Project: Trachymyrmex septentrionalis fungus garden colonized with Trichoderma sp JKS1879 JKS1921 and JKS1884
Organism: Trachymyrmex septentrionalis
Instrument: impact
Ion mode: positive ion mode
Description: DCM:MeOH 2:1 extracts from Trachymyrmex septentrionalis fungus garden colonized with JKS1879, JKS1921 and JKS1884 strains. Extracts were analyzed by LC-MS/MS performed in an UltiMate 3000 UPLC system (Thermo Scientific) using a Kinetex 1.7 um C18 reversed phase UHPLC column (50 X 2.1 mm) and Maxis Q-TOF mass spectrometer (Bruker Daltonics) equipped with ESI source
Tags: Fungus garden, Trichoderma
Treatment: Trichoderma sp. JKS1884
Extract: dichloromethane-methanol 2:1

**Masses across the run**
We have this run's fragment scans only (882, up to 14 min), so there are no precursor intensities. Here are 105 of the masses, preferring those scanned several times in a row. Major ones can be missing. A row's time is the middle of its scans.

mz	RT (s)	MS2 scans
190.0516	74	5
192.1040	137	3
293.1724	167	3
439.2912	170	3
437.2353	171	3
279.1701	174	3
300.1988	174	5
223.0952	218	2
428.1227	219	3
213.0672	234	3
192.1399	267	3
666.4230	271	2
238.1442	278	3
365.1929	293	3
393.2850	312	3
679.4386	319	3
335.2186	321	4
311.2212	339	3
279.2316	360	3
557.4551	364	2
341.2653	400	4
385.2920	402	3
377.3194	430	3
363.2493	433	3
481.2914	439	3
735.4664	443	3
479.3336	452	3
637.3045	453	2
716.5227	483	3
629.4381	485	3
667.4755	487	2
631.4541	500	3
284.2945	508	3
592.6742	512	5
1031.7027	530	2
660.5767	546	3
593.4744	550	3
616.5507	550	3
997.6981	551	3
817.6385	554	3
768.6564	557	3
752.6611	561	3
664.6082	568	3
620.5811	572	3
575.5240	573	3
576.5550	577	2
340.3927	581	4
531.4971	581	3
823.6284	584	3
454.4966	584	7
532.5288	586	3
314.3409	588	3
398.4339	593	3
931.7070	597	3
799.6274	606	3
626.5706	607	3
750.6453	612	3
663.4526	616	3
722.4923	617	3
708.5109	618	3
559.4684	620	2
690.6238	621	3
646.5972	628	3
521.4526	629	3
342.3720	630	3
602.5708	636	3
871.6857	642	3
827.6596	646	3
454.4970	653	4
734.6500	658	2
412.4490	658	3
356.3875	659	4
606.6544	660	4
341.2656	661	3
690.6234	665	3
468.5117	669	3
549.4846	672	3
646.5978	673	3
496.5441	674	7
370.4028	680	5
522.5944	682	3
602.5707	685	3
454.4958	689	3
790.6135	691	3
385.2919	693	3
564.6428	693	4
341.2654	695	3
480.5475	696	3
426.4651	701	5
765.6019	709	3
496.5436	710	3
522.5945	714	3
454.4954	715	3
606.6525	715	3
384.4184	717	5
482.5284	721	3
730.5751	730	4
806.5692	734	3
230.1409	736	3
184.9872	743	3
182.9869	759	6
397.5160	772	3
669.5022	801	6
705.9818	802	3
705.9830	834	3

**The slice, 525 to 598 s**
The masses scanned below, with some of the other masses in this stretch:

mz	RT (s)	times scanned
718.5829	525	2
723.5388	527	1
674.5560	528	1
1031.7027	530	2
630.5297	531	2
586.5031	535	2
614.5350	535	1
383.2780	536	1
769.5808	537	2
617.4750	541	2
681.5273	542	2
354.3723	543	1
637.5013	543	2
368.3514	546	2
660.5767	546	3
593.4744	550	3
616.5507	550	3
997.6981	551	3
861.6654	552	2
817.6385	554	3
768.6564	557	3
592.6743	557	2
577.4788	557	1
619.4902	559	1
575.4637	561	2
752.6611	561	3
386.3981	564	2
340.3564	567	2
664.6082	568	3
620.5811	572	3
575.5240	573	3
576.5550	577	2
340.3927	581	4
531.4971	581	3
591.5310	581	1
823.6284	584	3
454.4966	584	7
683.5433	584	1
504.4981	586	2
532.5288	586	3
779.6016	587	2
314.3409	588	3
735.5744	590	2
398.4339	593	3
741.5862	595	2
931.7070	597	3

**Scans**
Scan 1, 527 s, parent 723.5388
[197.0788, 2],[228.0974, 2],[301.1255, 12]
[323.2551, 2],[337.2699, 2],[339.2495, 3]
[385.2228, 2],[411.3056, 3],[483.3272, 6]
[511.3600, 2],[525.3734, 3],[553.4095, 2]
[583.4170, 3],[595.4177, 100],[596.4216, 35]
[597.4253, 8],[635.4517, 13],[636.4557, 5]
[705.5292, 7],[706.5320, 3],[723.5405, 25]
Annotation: Tentative formulas, best first: C39H77N2NaO6P+ 0.27. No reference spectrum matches.

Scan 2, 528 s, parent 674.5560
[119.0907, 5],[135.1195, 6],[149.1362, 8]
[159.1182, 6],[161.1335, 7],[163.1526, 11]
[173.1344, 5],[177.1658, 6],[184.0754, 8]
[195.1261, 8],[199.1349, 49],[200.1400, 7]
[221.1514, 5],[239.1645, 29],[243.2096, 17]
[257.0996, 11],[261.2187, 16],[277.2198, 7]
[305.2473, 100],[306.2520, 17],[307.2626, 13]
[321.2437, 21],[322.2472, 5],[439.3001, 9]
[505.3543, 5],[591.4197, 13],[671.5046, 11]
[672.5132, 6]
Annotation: By mass alone: 173.1344 C13H17+, 161.1335 C12H17+, 159.1182 C12H15+. Formula: undetermined. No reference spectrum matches.

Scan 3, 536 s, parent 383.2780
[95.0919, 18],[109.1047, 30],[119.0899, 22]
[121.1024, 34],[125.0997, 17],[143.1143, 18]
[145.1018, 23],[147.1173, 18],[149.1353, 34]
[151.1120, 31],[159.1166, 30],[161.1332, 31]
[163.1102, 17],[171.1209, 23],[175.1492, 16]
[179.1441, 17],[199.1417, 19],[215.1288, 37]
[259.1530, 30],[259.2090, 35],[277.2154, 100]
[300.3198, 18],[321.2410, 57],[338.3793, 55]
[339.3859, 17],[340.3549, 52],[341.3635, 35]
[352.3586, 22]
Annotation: Tentative composition C22H39O5+.

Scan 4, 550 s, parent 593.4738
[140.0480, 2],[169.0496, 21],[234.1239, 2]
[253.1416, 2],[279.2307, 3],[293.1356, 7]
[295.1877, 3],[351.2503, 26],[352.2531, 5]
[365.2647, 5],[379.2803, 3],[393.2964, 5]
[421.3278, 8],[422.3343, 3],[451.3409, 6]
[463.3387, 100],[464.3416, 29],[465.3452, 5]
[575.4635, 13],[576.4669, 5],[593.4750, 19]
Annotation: Tentative formulas, best first: C31H65N2O8+ 0.20. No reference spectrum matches.

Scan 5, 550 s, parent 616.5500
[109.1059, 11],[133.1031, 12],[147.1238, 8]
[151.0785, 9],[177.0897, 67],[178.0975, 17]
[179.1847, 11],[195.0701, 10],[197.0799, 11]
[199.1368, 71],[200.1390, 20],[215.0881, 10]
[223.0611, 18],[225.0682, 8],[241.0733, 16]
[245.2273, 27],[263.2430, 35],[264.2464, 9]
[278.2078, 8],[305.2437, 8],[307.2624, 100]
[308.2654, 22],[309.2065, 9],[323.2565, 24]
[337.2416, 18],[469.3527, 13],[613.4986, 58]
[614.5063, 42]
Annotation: By mass alone: 147.1238 C5H15N4O+, 133.1031 C10H13+. Formula: undetermined. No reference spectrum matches.

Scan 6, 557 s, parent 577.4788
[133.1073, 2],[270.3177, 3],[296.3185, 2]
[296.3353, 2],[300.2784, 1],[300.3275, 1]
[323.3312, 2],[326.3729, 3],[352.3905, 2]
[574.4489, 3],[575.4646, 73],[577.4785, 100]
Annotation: Tentative formulas, best first: C31H65N2O7+ 0.11. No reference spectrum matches.

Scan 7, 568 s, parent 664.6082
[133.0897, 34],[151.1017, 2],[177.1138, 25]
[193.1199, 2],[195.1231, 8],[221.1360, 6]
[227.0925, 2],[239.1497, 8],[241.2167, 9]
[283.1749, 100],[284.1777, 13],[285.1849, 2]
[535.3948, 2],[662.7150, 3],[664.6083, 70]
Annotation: Tentative composition C38H82NO7+. Estimated probability 0.58.
Peaks:
195.1231 C8H19O5+
239.1497 C10H23O6+
241.2167 C15H29O2+
283.1749 C12H27O7+
664.6083 precursor

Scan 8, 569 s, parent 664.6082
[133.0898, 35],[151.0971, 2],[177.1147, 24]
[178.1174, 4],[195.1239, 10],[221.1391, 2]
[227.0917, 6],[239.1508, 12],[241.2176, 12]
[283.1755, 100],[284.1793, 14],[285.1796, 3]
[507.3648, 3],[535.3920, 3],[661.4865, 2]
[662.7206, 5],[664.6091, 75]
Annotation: Tentative composition C38H82NO7+. Estimated probability 0.58.
Peaks:
195.1239 C8H19O5+
239.1508 C10H23O6+
241.2176 C15H29O2+
283.1755 C12H27O7+
664.6091 precursor

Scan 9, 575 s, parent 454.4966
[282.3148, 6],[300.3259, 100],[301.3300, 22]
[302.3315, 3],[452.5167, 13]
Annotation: Tentative composition C30H64NO+. Estimated probability 0.81.
Peaks:
300.3259 C19H42NO+

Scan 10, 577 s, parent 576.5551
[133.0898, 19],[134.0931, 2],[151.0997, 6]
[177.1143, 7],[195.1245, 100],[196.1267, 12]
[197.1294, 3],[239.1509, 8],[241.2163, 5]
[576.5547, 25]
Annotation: Ion C34H74NO5+, likely [M+NH4]+ of C34H70O5; structure open. Estimated probability 0.78.
Peaks:
195.1245 C8H19O5+
241.2163 C15H29O2+
576.5547 precursor
Chance of each structure for C34H70O5 [M+NH4]+:
CCCCCCCCCCCCCCCCCCCCCCCCCCOCCOCCOCCOCCO (in silico): 0.15
CCCCCCCCCCCCCOCCOCCOCCOCCOCCCCCCCCCCCCC: 0.05
other: 0.80

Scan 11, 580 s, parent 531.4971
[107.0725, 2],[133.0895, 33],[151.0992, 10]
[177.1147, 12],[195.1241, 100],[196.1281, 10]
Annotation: Tentative composition C32H67O5+. This ion alone may not settle the call. Estimated probability 0.67.
Peaks:
195.1241 C8H19O5+

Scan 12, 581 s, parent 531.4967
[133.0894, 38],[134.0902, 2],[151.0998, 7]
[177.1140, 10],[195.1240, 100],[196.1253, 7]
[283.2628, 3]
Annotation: Tentative composition C32H67O5+. This ion alone may not settle the call. Estimated probability 0.60.
Peaks:
195.1240 C8H19O5+

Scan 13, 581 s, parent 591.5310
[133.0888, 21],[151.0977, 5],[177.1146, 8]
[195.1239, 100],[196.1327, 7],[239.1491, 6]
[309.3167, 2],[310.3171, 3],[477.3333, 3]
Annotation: Tentative formulas, best first: C33H71N2O6+ 0.08. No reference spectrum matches.

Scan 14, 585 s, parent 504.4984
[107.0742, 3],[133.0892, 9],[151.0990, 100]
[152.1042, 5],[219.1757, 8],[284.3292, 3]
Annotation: Ion formula C30H66NO4+; adduct and structure open.

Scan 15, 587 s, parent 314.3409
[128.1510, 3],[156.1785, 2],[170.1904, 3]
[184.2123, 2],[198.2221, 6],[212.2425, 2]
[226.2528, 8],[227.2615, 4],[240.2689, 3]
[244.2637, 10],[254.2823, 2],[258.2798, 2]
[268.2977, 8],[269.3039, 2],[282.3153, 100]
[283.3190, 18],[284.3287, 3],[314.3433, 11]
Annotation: Ion C20H44NO+, likely [M+H]+ of C20H43NO; structure open. Estimated probability 0.92.
Peaks:
198.2221 C13H28N+
226.2528 C15H32N+ loss of C5H12O
244.2637 C15H34NO+ loss of C5H10
282.3153 C19H40N+ loss of CH4O
314.3433 precursor

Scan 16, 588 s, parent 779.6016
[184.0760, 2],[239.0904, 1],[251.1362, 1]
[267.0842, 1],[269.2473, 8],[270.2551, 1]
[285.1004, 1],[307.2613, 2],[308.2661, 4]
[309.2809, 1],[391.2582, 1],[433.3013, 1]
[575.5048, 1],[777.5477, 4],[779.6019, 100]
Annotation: A weak lead: SM 38:2;O2, C43H85N2O6P, [M+Na]+. A better scan would help confirm this. Estimated probability 0.69.
Peaks:
184.0760 C12H10NO+
251.1362 C11H20N2NaO3+
269.2473 C17H33O2+
309.2809 C20H37O2+
779.6019 precursor

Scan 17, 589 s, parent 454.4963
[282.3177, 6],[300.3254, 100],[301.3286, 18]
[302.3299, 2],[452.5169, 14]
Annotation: Tentative composition C30H64NO+. Estimated probability 0.81.
Peaks:
282.3177 C19H40N+
300.3254 C19H42NO+

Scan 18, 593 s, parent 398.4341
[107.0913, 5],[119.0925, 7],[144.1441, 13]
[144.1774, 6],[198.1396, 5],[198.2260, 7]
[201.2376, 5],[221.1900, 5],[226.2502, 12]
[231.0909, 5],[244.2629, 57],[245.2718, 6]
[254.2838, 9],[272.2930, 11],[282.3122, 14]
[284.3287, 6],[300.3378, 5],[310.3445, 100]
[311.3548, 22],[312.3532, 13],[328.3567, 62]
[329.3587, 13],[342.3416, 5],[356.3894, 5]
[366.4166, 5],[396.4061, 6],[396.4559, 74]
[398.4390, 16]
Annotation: Tentative composition C26H56NO+. A better scan would help confirm this.

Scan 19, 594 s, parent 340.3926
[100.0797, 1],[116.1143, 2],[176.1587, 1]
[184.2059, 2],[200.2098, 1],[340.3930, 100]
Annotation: Tentative composition C23H50N+. A better scan would help confirm this.

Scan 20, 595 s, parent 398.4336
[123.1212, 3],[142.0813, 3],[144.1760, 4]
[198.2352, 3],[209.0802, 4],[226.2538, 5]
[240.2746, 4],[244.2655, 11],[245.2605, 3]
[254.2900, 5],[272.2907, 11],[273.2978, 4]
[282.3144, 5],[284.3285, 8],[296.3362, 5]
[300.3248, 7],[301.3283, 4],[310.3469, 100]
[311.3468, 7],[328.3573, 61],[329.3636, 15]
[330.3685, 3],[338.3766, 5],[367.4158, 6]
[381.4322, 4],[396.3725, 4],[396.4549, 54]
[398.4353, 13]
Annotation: Tentative composition C26H56NO+. A better scan would help confirm this. Estimated probability 0.85.
Peaks:
226.2538 C15H32N+
244.2655 C15H34NO+
310.3469 C21H44N+ loss of C5H12O
328.3573 C21H46NO+ loss of C5H10
398.4353 precursor

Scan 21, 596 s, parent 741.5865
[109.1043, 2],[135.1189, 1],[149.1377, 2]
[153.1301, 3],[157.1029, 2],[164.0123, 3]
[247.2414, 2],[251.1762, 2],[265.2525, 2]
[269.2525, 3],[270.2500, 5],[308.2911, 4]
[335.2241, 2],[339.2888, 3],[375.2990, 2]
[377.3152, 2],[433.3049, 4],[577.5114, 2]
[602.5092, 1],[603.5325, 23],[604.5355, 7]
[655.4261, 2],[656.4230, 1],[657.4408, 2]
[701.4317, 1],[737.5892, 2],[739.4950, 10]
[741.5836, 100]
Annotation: By mass alone: 157.1029 C12H13+. Formula: undetermined. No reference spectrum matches.

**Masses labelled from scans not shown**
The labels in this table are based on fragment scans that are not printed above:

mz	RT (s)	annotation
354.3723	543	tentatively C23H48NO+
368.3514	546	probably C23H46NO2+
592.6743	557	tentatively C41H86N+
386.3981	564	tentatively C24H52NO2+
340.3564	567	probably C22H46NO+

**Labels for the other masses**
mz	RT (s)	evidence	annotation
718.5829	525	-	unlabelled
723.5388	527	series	probably an ethoxylated polymer, in a series 44.026 Da apart in neutral mass
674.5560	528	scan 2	unlabelled
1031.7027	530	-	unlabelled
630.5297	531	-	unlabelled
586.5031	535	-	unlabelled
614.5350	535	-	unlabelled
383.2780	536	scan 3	tentatively C22H39O5+
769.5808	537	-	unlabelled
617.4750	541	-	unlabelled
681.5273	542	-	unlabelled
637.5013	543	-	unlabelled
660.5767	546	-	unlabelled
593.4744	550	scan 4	unlabelled
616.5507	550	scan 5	unlabelled
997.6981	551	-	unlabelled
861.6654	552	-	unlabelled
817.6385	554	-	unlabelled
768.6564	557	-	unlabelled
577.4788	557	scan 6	unlabelled
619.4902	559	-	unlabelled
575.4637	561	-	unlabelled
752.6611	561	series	probably an ethoxylated polymer, in a series 44.026 Da apart in neutral mass
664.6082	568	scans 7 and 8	tentatively C38H82NO7+, in a PEG-type series, so probably a contaminant
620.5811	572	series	probably an ethoxylated polymer, in a series 44.026 Da apart in neutral mass
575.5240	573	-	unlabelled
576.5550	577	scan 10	probably C34H70O5 [M+NH4]+, in a PEG-type series, so probably a contaminant
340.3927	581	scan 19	tentatively C23H50N+
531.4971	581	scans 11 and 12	tentatively C32H67O5+
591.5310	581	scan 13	unlabelled
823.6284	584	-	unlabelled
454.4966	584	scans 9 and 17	tentatively C30H64NO+
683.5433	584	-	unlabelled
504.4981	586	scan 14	probably C30H66NO4+
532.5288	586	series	probably an ethoxylated polymer, in a series 44.026 Da apart in neutral mass
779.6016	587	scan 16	tentatively SM 38:2;O2, C43H85N2O6P [M+Na]+
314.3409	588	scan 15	probably C20H43NO [M+H]+
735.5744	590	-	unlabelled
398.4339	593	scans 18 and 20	tentatively C26H56NO+
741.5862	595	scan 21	unlabelled
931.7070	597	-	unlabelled